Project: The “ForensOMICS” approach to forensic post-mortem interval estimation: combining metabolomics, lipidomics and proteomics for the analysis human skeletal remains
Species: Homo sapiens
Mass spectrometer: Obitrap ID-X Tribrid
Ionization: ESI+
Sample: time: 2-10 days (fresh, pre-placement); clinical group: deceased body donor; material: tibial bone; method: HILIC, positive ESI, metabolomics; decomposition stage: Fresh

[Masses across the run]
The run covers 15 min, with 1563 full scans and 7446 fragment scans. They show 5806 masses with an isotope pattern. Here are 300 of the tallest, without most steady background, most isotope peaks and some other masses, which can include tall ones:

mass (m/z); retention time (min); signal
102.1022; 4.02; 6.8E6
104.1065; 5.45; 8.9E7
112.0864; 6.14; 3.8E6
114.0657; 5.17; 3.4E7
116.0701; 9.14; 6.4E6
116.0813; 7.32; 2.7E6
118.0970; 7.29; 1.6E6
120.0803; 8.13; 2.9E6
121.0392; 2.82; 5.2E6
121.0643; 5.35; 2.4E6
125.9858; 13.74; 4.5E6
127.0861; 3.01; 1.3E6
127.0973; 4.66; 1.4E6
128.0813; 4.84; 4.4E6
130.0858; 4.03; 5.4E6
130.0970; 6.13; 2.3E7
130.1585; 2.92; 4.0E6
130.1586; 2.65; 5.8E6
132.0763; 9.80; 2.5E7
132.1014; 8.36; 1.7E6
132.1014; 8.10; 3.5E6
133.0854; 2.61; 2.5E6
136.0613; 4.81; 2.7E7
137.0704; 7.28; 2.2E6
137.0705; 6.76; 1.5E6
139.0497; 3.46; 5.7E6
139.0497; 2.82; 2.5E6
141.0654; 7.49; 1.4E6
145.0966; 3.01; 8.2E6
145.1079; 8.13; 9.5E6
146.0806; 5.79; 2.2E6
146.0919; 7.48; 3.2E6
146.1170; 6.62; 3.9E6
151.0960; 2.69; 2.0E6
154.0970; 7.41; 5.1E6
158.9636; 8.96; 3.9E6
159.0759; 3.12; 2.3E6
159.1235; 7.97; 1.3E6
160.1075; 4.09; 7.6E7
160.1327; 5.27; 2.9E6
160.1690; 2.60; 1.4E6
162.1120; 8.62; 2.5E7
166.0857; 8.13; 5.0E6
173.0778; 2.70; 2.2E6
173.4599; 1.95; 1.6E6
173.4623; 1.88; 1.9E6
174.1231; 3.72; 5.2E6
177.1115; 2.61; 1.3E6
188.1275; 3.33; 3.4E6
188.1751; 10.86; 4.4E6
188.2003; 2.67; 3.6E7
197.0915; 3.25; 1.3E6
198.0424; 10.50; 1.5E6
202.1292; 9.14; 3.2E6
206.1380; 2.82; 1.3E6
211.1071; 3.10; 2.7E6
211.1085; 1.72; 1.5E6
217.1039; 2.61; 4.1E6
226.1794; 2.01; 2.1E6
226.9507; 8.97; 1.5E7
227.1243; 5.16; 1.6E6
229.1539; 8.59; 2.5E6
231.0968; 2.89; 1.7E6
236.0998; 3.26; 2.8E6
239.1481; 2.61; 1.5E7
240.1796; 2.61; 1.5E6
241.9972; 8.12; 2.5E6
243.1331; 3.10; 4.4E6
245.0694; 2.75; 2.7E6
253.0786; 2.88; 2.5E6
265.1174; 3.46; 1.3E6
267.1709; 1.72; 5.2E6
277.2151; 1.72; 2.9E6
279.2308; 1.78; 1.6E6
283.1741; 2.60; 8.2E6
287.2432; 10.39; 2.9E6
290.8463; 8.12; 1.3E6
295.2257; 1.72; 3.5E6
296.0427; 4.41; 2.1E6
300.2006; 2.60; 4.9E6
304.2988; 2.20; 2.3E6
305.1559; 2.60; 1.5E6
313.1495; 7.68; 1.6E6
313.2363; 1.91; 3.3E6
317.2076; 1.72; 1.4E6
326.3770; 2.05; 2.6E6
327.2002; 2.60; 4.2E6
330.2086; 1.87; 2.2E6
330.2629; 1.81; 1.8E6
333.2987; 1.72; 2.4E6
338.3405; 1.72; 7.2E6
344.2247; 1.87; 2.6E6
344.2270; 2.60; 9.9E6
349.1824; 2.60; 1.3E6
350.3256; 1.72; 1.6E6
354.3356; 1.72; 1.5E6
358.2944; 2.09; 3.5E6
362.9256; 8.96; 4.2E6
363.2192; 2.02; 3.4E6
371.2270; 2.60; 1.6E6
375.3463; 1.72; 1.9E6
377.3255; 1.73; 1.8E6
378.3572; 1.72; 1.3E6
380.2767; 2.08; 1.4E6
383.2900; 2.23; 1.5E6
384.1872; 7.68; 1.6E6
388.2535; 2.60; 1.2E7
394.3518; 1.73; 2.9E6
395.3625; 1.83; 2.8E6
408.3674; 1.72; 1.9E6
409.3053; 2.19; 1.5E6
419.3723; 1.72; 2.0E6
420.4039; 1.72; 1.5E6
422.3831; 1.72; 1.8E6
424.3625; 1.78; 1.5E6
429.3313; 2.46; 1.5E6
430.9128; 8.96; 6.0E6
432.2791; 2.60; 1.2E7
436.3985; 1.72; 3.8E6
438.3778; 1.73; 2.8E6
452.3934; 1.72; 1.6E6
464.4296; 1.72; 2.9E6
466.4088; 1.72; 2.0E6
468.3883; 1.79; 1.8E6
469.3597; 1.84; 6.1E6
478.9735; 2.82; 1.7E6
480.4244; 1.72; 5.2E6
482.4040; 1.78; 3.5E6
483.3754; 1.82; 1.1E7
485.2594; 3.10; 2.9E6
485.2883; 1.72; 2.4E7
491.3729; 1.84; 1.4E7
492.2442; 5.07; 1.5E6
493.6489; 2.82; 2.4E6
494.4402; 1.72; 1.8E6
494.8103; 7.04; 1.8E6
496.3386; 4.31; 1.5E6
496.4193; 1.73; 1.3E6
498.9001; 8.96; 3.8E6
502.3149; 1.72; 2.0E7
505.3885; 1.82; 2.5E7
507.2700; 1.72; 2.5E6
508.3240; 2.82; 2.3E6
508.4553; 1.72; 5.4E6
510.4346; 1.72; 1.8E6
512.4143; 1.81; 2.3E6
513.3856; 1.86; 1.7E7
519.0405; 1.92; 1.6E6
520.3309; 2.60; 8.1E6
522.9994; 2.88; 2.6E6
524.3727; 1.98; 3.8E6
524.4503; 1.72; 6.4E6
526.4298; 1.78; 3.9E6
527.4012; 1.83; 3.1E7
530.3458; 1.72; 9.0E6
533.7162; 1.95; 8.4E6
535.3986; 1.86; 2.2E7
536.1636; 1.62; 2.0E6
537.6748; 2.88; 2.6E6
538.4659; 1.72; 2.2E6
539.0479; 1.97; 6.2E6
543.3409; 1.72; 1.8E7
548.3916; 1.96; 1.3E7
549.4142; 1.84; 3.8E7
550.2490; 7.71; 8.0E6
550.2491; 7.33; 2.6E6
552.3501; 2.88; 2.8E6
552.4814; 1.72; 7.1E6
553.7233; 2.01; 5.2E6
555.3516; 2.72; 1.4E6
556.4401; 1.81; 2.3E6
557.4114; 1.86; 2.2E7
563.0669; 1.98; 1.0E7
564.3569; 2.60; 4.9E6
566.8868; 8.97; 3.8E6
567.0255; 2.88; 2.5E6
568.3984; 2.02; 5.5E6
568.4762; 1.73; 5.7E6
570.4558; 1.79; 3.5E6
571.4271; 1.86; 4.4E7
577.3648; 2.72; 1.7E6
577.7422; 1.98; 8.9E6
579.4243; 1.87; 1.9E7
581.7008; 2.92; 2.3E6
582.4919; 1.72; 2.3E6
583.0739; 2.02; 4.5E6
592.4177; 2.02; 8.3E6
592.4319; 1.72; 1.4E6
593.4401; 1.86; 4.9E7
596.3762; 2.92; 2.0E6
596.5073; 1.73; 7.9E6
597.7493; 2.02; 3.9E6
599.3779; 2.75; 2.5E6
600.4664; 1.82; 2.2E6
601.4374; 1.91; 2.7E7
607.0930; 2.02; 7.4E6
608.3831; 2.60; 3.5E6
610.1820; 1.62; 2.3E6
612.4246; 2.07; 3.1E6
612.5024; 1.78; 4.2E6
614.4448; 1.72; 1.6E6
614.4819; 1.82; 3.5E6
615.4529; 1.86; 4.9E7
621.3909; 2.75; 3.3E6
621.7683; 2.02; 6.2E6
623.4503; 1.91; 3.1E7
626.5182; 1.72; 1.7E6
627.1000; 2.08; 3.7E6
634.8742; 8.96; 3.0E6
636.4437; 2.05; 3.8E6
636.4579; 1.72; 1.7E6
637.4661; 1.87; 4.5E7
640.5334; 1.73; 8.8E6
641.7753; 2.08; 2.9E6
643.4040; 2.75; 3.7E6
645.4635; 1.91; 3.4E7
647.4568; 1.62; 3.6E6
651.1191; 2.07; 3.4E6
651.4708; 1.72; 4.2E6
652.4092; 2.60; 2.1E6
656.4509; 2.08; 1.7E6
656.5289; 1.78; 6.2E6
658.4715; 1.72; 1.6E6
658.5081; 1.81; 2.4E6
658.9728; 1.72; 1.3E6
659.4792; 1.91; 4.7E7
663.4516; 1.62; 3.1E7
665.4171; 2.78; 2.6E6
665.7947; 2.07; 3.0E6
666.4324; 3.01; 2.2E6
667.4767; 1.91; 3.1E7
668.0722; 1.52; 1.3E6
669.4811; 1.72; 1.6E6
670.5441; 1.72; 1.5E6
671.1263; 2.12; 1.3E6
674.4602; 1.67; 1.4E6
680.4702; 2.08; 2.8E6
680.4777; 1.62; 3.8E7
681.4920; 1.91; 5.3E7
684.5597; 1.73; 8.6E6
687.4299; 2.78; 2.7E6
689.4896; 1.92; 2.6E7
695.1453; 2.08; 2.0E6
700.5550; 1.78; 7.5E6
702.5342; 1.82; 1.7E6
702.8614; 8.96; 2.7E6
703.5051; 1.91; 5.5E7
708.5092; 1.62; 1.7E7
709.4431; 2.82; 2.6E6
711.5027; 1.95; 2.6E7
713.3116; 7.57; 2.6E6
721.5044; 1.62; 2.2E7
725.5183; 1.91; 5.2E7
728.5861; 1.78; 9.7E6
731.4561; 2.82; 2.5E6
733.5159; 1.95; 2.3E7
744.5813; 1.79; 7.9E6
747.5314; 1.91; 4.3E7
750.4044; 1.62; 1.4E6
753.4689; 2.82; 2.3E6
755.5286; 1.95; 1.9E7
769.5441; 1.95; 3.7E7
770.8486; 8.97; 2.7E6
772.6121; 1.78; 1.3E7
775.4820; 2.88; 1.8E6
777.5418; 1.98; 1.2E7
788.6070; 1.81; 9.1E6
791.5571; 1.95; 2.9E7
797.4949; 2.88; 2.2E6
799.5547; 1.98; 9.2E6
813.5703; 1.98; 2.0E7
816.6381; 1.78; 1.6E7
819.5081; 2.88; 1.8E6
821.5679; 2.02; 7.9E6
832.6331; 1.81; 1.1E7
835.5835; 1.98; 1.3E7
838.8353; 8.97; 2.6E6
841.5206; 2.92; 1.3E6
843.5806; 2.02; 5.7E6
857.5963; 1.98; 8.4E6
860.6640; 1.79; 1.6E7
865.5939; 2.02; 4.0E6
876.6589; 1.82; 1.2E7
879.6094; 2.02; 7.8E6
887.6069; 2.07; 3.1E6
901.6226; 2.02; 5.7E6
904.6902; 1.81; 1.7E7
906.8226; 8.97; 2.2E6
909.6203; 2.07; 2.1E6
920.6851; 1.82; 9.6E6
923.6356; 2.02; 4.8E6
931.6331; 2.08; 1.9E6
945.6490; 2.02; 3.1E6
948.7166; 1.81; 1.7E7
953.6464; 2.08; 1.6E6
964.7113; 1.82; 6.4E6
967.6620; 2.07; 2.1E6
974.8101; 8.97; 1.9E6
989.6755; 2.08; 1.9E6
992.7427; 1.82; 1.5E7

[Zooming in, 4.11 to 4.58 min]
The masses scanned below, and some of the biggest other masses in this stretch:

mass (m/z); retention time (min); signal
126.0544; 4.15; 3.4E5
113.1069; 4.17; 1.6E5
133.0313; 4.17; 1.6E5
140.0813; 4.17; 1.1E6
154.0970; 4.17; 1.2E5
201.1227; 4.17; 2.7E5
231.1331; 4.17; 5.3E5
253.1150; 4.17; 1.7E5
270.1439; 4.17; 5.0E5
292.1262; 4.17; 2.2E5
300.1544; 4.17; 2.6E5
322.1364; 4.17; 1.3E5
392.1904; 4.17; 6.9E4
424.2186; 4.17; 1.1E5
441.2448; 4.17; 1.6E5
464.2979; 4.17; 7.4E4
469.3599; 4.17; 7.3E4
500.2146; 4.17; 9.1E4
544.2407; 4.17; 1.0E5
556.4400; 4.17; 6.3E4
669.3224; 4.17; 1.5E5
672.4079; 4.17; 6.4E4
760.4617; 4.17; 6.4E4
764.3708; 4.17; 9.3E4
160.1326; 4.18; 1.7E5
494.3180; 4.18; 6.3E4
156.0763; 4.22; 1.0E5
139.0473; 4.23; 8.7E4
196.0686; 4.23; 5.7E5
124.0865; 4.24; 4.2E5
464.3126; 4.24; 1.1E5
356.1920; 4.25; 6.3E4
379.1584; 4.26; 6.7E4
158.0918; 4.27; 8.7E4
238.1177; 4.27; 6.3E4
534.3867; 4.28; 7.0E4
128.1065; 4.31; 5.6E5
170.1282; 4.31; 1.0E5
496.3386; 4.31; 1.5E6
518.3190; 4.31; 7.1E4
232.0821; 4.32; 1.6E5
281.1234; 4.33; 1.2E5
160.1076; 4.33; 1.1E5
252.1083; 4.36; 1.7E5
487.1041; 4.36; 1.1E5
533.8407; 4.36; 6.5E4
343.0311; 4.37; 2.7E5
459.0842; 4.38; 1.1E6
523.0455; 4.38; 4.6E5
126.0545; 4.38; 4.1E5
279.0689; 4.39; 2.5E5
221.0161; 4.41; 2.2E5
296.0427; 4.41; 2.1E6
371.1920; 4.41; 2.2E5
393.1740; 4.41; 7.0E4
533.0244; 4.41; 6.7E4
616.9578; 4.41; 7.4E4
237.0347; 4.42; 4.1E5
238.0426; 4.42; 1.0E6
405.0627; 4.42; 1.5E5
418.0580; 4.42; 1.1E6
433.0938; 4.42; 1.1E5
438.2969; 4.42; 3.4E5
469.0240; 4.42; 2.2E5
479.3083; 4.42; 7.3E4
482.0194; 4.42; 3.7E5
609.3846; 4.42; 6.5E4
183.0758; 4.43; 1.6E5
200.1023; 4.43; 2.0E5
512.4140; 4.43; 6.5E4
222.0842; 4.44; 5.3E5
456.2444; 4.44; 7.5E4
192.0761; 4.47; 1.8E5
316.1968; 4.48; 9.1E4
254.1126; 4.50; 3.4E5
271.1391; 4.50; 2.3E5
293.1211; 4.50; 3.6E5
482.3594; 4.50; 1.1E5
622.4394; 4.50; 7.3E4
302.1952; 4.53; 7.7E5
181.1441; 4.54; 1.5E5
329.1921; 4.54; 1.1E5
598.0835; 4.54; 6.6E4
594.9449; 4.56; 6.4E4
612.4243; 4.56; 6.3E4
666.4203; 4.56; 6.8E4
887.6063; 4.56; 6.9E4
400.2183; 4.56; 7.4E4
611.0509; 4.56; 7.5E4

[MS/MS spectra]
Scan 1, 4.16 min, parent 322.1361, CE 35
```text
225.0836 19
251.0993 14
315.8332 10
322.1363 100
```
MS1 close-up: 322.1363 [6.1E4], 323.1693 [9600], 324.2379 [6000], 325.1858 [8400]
The ion is C13H21N3NaO5+.
Peaks: 225.0836: C8H14N2NaO4+; 251.0993: C10H16N2NaO4+; 322.1363: C13H21N3NaO5+ (precursor)
Chance of each structure for C13H21N3O5 [M+Na]+: CC(N)C(=O)N1CC(O)CC1C(=O)N1CCCC1C(=O)O (in silico) (10%); Ser-Pro-Pro, NC(CO)C(=O)N1CCCC1C(=O)N1CCCC1C(=O)O (8%); CNCC(=O)N1CC(O)CC1C(=O)N1CCCC1C(=O)O (in silico) (4%); other (78%)

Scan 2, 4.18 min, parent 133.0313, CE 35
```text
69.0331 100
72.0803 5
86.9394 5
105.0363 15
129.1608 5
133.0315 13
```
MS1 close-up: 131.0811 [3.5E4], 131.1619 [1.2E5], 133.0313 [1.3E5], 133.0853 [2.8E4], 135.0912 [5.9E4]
The ion is C5H9O2S+.
Peaks: 69.0331: C4H5O+; 105.0363: C4H9OS+; 133.0315: C5H9O2S+ (precursor)

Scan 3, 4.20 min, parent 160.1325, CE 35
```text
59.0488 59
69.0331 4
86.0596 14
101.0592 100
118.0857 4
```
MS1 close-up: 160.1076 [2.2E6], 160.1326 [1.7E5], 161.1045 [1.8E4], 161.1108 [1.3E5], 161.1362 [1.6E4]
The ion is C8H18NO2+.
Peaks: 59.0488: C3H7O+; 69.0331: C4H5O+; 86.0596: C4H8NO+; 101.0592: C5H9O2+; 118.0857: C5H12NO2+

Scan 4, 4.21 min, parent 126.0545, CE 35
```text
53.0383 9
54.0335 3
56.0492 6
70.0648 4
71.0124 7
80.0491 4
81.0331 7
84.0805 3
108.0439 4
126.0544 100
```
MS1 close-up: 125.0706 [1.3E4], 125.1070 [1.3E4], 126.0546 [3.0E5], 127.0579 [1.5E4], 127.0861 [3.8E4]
The ion is C6H8NO2+.
Peaks: 53.0383: C4H5+; 54.0335: C3H4N+; 56.0492: C3H6N+; 70.0648: C4H8N+; 71.0124: C3H3O2+; 80.0491: C5H6N+; 81.0331: C5H5O+; 108.0439: C6H6NO+; 126.0544: C6H8NO2+ (precursor)

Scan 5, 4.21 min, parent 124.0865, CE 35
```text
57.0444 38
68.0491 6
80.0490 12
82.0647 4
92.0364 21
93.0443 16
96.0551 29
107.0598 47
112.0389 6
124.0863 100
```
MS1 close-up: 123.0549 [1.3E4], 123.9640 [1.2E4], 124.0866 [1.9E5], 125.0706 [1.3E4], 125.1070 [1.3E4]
The ion is C6H10N3+.
Peaks: 57.0444: C2H5N2+; 68.0491: C4H6N+; 80.0490: C5H6N+; 82.0647: C5H8N+; 92.0364: C5H4N2+•; 93.0443: C5H5N2+; 96.0551: C4H6N3+; 107.0598: C6H7N2+; 124.0863: C6H10N3+ (precursor)

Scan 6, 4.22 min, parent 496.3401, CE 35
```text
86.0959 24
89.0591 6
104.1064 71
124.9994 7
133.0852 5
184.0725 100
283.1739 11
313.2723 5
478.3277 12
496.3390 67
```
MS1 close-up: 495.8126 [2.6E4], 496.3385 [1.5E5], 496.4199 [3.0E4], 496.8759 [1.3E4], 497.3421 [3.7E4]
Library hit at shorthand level: LPC 16:0 | C24H50NO7P | [M+H]+.
Peaks: 86.0959: C5H12N+; 104.1064: C5H14NO+; 124.9994: C2H6O4P+; 184.0725: C5H15NO4P+; 313.2723: C19H37O3+; 478.3277: C24H49NO6P+; 496.3390: C24H51NO7P+ (precursor)

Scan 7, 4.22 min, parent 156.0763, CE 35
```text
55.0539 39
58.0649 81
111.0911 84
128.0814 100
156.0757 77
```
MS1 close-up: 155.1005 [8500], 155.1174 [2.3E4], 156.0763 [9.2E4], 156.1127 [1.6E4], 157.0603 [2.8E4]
The ion is C6H10N3O2+.
Peaks: 55.0539: C4H7+; 58.0649: C3H8N+; 128.0814: C5H10N3O+; 156.0757: C6H10N3O2+ (precursor)

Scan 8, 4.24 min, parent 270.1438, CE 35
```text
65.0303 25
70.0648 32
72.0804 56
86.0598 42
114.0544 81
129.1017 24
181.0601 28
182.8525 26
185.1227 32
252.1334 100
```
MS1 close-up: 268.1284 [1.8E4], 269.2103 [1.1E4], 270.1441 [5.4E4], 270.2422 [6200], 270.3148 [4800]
C12H20N3O4+; most likely C12H19N3O4 as [M+H]+. No structure assigned. Likely class: Carboxylic acids and derivatives.
Peaks: 70.0648: C4H8N+; 72.0804: C4H10N+; 86.0598: C4H8NO+; 114.0544: C5H8NO2+; 129.1017: C6H13N2O+; 181.0601: C8H9N2O3+; 252.1334: C12H18N3O3+

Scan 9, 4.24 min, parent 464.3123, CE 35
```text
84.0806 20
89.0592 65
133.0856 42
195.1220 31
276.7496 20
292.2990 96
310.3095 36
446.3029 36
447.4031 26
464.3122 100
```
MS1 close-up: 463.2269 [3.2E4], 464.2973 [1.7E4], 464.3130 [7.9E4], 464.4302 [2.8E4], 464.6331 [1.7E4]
Tentatively the lipid LPE O-18:2 (C23H46NO6P, [M+H]+).
Peaks: 84.0806: C5H10N+; 292.2990: C20H38N+; 310.3095: C20H40NO+; 464.3122: C23H47NO6P+ (precursor)

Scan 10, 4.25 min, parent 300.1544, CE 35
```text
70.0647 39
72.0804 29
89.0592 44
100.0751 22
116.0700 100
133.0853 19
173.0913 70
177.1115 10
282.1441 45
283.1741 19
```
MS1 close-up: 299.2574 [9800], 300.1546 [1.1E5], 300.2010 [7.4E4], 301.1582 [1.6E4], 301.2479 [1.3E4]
C13H22N3O5+; most likely C13H21N3O5 as [M+H]+. No structure assigned. Likely class: Carboxylic acids and derivatives.
Peaks: 70.0647: C4H8N+; 72.0804: C4H10N+; 89.0592: C4H9O2+; 100.0751: C5H10NO+; 116.0700: C5H10NO2+; 133.0853: C6H13O3+; 173.0913: C7H13N2O3+; 177.1115: C8H17O4+; 282.1441: C13H20N3O4+
Chance of each structure for C13H21N3O5 [M+H]+: CC(C)C(NC=O)C(=O)NCC(=O)N1CCCC1C(=O)O (in silico) (17%); other (83%)

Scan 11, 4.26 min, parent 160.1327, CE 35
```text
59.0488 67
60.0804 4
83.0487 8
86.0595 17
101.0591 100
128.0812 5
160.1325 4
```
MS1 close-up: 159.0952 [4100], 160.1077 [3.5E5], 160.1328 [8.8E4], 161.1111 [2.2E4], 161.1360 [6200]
The ion is C8H18NO2+.
Peaks: 59.0488: C3H7O+; 60.0804: C3H10N+; 83.0487: C5H7O+; 86.0595: C4H8NO+; 101.0591: C5H9O2+; 160.1325: C8H18NO2+ (precursor)

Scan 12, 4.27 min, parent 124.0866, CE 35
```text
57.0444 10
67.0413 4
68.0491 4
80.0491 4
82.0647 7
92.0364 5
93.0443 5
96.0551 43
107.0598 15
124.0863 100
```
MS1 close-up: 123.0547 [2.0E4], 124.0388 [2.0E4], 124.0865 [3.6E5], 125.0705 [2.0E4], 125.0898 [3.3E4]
The ion is C6H10N3+.
Peaks: 57.0444: C2H5N2+; 68.0491: C4H6N+; 80.0491: C5H6N+; 82.0647: C5H8N+; 92.0364: C5H4N2+•; 93.0443: C5H5N2+; 96.0551: C4H6N3+; 107.0598: C6H7N2+; 124.0863: C6H10N3+ (precursor)

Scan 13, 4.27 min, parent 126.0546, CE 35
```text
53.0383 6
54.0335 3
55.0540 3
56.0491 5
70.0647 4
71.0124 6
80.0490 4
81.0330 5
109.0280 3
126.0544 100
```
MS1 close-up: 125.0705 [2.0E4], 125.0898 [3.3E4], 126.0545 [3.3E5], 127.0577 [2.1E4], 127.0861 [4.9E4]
The ion is C6H8NO2+.
Peaks: 53.0383: C4H5+; 54.0335: C3H4N+; 55.0540: C4H7+; 56.0491: C3H6N+; 70.0647: C4H8N+; 71.0124: C3H3O2+; 80.0490: C5H6N+; 81.0330: C5H5O+; 109.0280: C6H5O2+; 126.0544: C6H8NO2+ (precursor)

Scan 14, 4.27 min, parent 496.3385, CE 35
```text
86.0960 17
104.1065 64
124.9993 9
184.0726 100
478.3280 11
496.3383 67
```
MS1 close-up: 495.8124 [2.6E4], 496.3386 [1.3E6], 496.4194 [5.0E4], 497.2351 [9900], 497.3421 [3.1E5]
Lipid: LPC 16:0 (C24H50NO7P, [M+H]+). Branching and the place of the chain on the backbone are not determined.
Peaks: 86.0960: C5H12N+; 104.1065: C5H14NO+; 124.9993: C2H6O4P+; 184.0726: C5H15NO4P+; 478.3280: C24H49NO6P+; 496.3383: C24H51NO7P+ (precursor)

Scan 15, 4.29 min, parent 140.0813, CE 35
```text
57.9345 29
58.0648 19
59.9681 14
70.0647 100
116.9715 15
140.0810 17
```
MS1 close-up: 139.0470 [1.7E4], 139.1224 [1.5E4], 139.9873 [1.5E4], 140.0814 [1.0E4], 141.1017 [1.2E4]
The ion is C6H10N3O+.
Peaks: 58.0648: C3H8N+; 70.0647: C4H8N+; 140.0810: C6H10N3O+ (precursor)

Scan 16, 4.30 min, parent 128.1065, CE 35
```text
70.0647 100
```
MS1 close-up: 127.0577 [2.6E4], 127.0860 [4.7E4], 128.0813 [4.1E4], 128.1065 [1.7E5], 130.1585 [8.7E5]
C7H14NO+; most likely C7H13NO as [M+H]+. No structure assigned.
Peaks: 70.0647: C4H8N+
Chance of each structure for C7H13NO [M+H]+: 1-[(2R)-Pyrrolidin-2-yl]propan-2-one, CC(=O)CC1CCCN1 (20%); other (80%)

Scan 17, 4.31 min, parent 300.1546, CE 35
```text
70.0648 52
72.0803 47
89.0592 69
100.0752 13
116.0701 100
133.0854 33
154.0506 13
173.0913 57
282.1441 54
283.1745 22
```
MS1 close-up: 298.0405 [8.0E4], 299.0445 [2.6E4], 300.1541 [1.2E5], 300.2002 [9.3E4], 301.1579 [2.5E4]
C13H22N3O5+; most likely C13H21N3O5 as [M+H]+. No structure assigned. Likely class: Carboxylic acids and derivatives.
Peaks: 70.0648: C4H8N+; 72.0803: C4H10N+; 89.0592: C4H9O2+; 100.0752: C5H10NO+; 116.0701: C5H10NO2+; 133.0854: C6H13O3+; 173.0913: C7H13N2O3+; 282.1441: C13H20N3O4+
Chance of each structure for C13H21N3O5 [M+H]+: CC(C)C(NC=O)C(=O)NCC(=O)N1CCCC1C(=O)O (in silico) (17%); other (83%)

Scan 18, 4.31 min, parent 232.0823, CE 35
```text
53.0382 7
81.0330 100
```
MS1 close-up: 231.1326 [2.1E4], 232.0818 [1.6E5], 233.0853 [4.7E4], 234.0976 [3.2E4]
No confident match or formula.

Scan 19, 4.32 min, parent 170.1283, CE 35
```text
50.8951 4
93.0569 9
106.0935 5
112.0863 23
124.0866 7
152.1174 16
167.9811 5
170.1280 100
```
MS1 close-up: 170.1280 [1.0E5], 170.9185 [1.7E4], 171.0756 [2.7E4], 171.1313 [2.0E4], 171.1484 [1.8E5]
C8H16N3O+; most likely C8H15N3O as [M+H]+. No structure assigned.
Peaks: 93.0569: C6H7N+•; 112.0863: C5H10N3+; 124.0866: C6H10N3+; 152.1174: C8H14N3+; 170.1280: C8H16N3O+ (precursor)

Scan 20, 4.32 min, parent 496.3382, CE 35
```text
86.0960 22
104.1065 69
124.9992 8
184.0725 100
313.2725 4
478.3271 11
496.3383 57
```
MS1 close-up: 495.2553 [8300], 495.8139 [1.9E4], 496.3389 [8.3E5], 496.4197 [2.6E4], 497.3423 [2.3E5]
Level 3: LPC 16:0 | C24H50NO7P | [M+H]+.
Peaks: 86.0960: C5H12N+; 104.1065: C5H14NO+; 124.9992: C2H6O4P+; 184.0725: C5H15NO4P+; 313.2725: C19H37O3+; 478.3271: C24H49NO6P+; 496.3383: C24H51NO7P+ (precursor)

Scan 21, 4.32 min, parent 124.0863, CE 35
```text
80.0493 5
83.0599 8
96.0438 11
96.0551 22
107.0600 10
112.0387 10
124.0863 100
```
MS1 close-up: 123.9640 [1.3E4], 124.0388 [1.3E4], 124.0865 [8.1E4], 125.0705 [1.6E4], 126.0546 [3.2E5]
The ion is C6H10N3+.
Peaks: 80.0493: C5H6N+; 83.0599: C4H7N2+; 96.0551: C4H6N3+; 107.0600: C6H7N2+; 124.0863: C6H10N3+ (precursor)

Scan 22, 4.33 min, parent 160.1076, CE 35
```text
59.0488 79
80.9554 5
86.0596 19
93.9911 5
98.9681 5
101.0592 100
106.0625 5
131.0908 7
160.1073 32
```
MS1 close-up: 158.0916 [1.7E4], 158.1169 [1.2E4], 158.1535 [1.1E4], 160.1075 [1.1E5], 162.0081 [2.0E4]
C6H14N3O2+; most likely C6H13N3O2 as [M+H]+. No structure assigned. Likely class: Carboxylic acids and derivatives.
Peaks: 59.0488: C3H7O+; 86.0596: C4H8NO+; 101.0592: C5H9O2+; 160.1073: C6H14N3O2+ (precursor)
Chance of each structure for C6H13N3O2 [M+H]+: Guanidinobutyric acid methyl ester, COC(=O)CCCNC(=N)N (49%); other (51%)

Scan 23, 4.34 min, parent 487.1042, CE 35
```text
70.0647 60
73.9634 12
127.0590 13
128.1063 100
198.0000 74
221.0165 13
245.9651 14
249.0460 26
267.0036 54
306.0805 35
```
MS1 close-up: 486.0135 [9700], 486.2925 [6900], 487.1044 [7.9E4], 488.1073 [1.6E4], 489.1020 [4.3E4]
Unassigned.

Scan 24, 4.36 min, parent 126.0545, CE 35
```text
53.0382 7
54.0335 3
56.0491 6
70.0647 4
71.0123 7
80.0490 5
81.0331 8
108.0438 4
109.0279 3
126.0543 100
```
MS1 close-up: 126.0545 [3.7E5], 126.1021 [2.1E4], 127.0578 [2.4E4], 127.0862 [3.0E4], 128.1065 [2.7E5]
The ion is C6H8NO2+.
Peaks: 53.0382: C4H5+; 54.0335: C3H4N+; 56.0491: C3H6N+; 70.0647: C4H8N+; 71.0123: C3H3O2+; 80.0490: C5H6N+; 81.0331: C5H5O+; 108.0438: C6H6NO+; 109.0279: C6H5O2+; 126.0543: C6H8NO2+ (precursor)

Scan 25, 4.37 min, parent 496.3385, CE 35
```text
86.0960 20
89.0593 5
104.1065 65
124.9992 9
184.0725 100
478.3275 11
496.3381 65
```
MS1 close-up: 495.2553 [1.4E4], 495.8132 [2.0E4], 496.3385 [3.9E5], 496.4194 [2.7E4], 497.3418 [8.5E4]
LPC 16:0, C24H50NO7P, [M+H]+; lysophosphatidylcholine by its class-specific fragments.
Peaks: 86.0960: C5H12N+; 104.1065: C5H14NO+; 124.9992: C2H6O4P+; 184.0725: C5H15NO4P+; 478.3275: C24H49NO6P+; 496.3381: C24H51NO7P+ (precursor)

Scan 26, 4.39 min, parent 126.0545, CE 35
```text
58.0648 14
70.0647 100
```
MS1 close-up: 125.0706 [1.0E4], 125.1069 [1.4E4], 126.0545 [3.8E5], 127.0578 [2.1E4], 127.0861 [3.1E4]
The ion is C6H8NO2+.
Peaks: 70.0647: C4H8N+

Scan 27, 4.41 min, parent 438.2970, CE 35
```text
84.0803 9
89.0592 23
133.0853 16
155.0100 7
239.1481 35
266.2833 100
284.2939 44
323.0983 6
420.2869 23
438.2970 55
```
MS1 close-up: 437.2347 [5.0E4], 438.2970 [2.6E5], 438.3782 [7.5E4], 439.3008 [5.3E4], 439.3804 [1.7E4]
Tentative: LPE O-16:1 (C21H44NO6P, [M+H]+). Compound class: ether lysophosphatidylethanolamine.
Peaks: 266.2833: C18H36N+; 284.2939: C18H38NO+; 438.2970: C21H45NO6P+ (precursor)

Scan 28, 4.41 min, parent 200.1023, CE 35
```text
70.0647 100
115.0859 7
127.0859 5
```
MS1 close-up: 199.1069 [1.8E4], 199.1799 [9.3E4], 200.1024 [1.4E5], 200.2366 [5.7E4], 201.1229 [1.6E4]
C8H14N3O3+; most likely C8H13N3O3 as [M+H]+. No structure assigned. Likely class: Carboxylic acids and derivatives.
Peaks: 70.0647: C4H8N+; 115.0859: C5H11N2O+; 127.0859: C6H11N2O+
Chance of each structure for C8H13N3O3 [M+H]+: 1-(2-formamidoacetyl)pyrrolidine-2-carboxamide, NC(=O)C1CCCN1C(=O)CNC=O (42%); other (58%)

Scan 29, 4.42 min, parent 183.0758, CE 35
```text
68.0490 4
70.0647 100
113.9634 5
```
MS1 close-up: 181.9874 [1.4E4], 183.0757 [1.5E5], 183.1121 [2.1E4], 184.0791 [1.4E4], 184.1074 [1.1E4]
The ion is C8H11N2O3+.
Peaks: 68.0490: C4H6N+; 70.0647: C4H8N+

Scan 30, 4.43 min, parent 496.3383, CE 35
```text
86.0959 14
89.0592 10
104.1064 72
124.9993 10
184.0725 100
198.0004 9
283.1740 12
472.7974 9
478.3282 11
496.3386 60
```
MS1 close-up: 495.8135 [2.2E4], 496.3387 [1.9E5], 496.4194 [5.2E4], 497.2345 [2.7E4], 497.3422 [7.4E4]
Fragments are those of a lysophosphatidylcholine. Mass fits LPC 16:0, C24H50NO7P, as [M+H]+.
Peaks: 86.0959: C5H12N+; 104.1064: C5H14NO+; 124.9993: C2H6O4P+; 184.0725: C5H15NO4P+; 478.3282: C24H49NO6P+; 496.3386: C24H51NO7P+ (precursor)

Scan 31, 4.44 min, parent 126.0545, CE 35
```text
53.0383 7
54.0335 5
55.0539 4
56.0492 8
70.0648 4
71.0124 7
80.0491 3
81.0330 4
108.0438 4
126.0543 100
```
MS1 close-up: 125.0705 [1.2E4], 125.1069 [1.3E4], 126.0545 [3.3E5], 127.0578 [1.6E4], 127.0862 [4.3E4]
The ion is C6H8NO2+.
Peaks: 53.0383: C4H5+; 54.0335: C3H4N+; 55.0539: C4H7+; 56.0492: C3H6N+; 70.0648: C4H8N+; 71.0124: C3H3O2+; 80.0491: C5H6N+; 81.0330: C5H5O+; 108.0438: C6H6NO+; 126.0543: C6H8NO2+ (precursor)

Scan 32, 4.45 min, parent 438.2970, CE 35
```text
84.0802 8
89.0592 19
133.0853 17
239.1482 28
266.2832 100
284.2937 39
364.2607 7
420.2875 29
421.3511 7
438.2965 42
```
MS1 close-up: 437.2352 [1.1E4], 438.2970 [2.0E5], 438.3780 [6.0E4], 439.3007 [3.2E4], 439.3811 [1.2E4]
[M+H]+ of LPE O-16:1, C21H44NO6P.
Peaks: 84.0802: C5H10N+; 266.2832: C18H36N+; 284.2937: C18H38NO+; 438.2965: C21H45NO6P+ (precursor)

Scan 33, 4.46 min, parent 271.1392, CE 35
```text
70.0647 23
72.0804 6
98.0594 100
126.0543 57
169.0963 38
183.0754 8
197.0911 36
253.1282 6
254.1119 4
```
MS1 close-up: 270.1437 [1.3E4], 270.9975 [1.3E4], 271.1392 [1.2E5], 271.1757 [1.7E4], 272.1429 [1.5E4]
C11H19N4O4+; most likely C11H18N4O4 as [M+H]+. No structure assigned. Likely class: Carboxylic acids and derivatives.
Peaks: 70.0647: C4H8N+; 72.0804: C4H10N+; 98.0594: C5H8NO+; 126.0543: C6H8NO2+; 169.0963: C8H13N2O2+; 183.0754: C8H11N2O3+; 197.0911: C9H13N2O3+; 253.1282: C11H17N4O3+; 254.1119: C11H16N3O4+
Chance of each structure for C11H18N4O4 [M+H]+: CC(NC(=O)C1CCCN1C=O)C(=O)NCC(N)=O (in silico) (15%); other (85%)

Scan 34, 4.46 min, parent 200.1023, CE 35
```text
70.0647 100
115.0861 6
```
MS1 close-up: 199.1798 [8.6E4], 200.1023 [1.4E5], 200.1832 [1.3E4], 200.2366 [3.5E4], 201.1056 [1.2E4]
C8H14N3O3+; most likely C8H13N3O3 as [M+H]+. No structure assigned.
Peaks: 70.0647: C4H8N+; 115.0861: C5H11N2O+
Chance of each structure for C8H13N3O3 [M+H]+: 1-(2-formamidoacetyl)pyrrolidine-2-carboxamide, NC(=O)C1CCCN1C(=O)CNC=O (42%); other (58%)

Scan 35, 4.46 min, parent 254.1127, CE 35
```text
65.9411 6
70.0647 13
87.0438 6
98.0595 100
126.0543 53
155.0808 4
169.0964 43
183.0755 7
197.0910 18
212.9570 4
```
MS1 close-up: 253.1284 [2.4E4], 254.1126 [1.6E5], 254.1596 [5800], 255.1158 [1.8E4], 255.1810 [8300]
The ion is C11H16N3O4+.
Peaks: 70.0647: C4H8N+; 87.0438: C4H7O2+; 98.0595: C5H8NO+; 126.0543: C6H8NO2+; 155.0808: C7H11N2O2+; 169.0964: C8H13N2O2+; 183.0755: C8H11N2O3+; 197.0910: C9H13N2O3+

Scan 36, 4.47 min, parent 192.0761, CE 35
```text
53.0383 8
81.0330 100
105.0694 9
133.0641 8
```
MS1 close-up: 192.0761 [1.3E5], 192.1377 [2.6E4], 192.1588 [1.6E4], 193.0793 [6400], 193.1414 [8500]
C9H10N3O2+; most likely C9H9N3O2 as [M+H]+. No structure assigned.
Peaks: 53.0383: C4H5+; 81.0330: C5H5O+; 105.0694: C8H9+

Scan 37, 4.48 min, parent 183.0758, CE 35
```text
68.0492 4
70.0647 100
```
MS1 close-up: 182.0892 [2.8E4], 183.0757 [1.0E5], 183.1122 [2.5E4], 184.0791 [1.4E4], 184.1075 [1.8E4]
The ion is C8H11N2O3+.
Peaks: 68.0492: C4H6N+; 70.0647: C4H8N+

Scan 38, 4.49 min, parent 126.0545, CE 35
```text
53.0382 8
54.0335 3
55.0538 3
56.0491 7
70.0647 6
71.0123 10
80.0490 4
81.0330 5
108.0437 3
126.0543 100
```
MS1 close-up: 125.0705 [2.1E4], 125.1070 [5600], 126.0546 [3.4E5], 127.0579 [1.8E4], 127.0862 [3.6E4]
The ion is C6H8NO2+.
Peaks: 53.0382: C4H5+; 54.0335: C3H4N+; 55.0538: C4H7+; 56.0491: C3H6N+; 70.0647: C4H8N+; 71.0123: C3H3O2+; 80.0490: C5H6N+; 81.0330: C5H5O+; 108.0437: C6H6NO+; 126.0543: C6H8NO2+ (precursor)

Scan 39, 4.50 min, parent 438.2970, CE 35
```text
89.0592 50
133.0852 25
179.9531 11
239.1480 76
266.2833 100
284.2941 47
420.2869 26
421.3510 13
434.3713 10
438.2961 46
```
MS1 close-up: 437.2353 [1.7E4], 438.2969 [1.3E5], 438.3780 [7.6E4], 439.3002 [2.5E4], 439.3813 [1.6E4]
[M+H]+ of LPE O-16:1, C21H44NO6P.
Peaks: 266.2833: C18H36N+; 284.2941: C18H38NO+; 438.2961: C21H45NO6P+ (precursor)

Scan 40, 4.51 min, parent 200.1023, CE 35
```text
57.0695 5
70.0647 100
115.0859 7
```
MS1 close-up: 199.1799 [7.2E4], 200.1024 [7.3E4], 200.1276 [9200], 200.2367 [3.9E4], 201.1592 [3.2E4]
C8H14N3O3+; most likely C8H13N3O3 as [M+H]+. No structure assigned. Likely class: Carboxylic acids and derivatives.
Peaks: 57.0695: C4H9+; 70.0647: C4H8N+; 115.0859: C5H11N2O+
Chance of each structure for C8H13N3O3 [M+H]+: 1-(2-formamidoacetyl)pyrrolidine-2-carboxamide, NC(=O)C1CCCN1C(=O)CNC=O (42%); other (58%)

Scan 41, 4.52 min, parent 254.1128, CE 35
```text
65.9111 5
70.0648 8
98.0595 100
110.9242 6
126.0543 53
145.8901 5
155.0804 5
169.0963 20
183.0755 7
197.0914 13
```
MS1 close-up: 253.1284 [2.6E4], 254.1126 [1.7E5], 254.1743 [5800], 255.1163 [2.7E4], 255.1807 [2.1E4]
The ion is C11H16N3O4+. Likely class: Carboxylic acids and derivatives.
Peaks: 70.0648: C4H8N+; 98.0595: C5H8NO+; 126.0543: C6H8NO2+; 155.0804: C7H11N2O2+; 169.0963: C8H13N2O2+; 183.0755: C8H11N2O3+; 197.0914: C9H13N2O3+

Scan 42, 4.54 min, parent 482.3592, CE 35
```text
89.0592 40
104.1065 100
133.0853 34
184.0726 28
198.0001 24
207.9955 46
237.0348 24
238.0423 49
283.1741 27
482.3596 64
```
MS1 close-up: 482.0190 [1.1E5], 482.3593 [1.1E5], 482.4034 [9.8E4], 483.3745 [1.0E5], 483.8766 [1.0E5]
C24H53NO6P+; most likely C24H52NO6P as [M+H]+. No structure assigned. Likely class: Glycerophospholipids.
Peaks: 104.1065: C5H14NO+; 184.0726: C5H15NO4P+; 482.3596: C24H53NO6P+ (precursor)

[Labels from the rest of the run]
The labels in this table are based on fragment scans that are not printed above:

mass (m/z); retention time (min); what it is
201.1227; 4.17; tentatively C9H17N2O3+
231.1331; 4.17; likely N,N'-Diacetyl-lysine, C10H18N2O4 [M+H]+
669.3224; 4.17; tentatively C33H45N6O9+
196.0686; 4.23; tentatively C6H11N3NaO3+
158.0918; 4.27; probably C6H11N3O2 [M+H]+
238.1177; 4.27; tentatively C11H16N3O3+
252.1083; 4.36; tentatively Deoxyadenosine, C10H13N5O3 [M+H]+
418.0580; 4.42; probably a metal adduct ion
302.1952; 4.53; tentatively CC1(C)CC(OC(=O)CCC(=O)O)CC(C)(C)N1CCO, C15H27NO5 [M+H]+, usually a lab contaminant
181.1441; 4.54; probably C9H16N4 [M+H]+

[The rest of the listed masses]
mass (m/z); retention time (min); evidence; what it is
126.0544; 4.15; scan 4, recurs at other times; C6H8NO2+ (perhaps background, or a peak's tail)
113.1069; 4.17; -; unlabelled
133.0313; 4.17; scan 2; C5H9O2S+
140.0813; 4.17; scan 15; C6H10N3O+
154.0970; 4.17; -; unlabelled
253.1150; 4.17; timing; probably [M+Na]+ of the molecule that gives 231.1331 (likely N,N'-Diacetyl-lysine)
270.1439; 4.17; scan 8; probably C12H19N3O4 [M+H]+
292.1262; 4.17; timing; probably [M+Na]+ of the molecule that gives 270.1439 (C12H19N3O4)
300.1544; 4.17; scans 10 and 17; probably C13H21N3O5 [M+H]+
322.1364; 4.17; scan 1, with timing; probably [M+Na]+ of the molecule that gives 300.1544 (C13H21N3O5)
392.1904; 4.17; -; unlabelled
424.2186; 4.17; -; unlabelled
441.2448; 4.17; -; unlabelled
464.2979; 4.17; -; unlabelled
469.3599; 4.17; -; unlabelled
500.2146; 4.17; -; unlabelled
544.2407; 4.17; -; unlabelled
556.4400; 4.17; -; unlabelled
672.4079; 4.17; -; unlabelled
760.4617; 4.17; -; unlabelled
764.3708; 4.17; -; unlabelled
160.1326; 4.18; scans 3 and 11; C8H18NO2+
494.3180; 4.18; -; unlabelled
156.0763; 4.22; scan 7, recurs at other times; C6H10N3O2+ (perhaps background, or a peak's tail)
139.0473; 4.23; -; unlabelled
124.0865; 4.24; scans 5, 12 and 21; C6H10N3+
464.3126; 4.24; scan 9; tentatively LPE O-18:2, C23H46NO6P [M+H]+
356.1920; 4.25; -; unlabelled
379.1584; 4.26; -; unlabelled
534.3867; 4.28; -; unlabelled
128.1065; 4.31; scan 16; probably C7H13NO [M+H]+
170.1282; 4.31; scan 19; probably C8H15N3O [M+H]+
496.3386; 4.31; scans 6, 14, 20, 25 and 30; putatively LPC 16:0, C24H50NO7P [M+H]+
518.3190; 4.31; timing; probably [M+Na]+ of the molecule that gives 496.3386 (putatively LPC 16:0)
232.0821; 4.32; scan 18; unlabelled
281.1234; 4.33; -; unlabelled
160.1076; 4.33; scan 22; probably C6H13N3O2 [M+H]+
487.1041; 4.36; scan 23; unlabelled
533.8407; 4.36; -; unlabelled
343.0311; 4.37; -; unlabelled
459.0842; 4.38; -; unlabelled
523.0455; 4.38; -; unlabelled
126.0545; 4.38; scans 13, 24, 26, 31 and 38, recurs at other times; C6H8NO2+ (perhaps background, or a peak's tail)
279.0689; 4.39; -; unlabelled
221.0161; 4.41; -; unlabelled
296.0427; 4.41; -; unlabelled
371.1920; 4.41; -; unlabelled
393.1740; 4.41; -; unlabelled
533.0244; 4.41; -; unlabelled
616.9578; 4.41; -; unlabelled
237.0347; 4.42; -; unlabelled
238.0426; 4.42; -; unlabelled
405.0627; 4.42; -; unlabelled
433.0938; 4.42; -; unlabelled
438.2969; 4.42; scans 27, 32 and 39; LPE O-16:1, C21H44NO6P [M+H]+
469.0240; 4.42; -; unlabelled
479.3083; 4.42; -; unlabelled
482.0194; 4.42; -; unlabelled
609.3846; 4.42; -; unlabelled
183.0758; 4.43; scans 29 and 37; C8H11N2O3+
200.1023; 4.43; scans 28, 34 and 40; probably C8H13N3O3 [M+H]+
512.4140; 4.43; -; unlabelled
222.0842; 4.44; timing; probably [M+Na]+ of the molecule that gives 200.1023 (C8H13N3O3)
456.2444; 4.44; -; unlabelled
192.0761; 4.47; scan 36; probably C9H9N3O2 [M+H]+
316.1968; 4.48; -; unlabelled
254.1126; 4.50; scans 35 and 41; C11H16N3O4+
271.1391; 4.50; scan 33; probably C11H18N4O4 [M+H]+
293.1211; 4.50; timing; probably [M+Na]+ of the molecule that gives 271.1391 (C11H18N4O4)
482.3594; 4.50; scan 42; probably C24H52NO6P [M+H]+
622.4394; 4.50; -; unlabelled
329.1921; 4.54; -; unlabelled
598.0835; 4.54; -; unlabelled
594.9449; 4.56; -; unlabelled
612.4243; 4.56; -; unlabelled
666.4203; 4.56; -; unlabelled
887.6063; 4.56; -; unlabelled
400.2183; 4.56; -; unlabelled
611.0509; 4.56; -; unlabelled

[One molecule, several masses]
- At 4.17 min, 2 masses probably come from one molecule, likely N,N'-Diacetyl-lysine (C10H18N2O4): 231.1331 [M+H]+ and 253.1150 [M+Na]+.
- At 4.17 min, 2 masses probably come from one molecule, C12H19N3O4: 270.1439 [M+H]+ and 292.1262 [M+Na]+.
- At 4.17 min, 2 masses probably come from one molecule, C13H21N3O5: 300.1544 [M+H]+ and 322.1364 [M+Na]+.
- At 4.31 min, 2 masses probably come from one molecule, putatively LPC 16:0 (C24H50NO7P): 496.3386 [M+H]+ and 518.3190 [M+Na]+.
- At 4.43 min, 2 masses probably come from one molecule, C8H13N3O3: 200.1023 [M+H]+ and 222.0842 [M+Na]+.
- At 4.50 min, 2 masses probably come from one molecule, C11H18N4O4: 271.1391 [M+H]+ and 293.1211 [M+Na]+.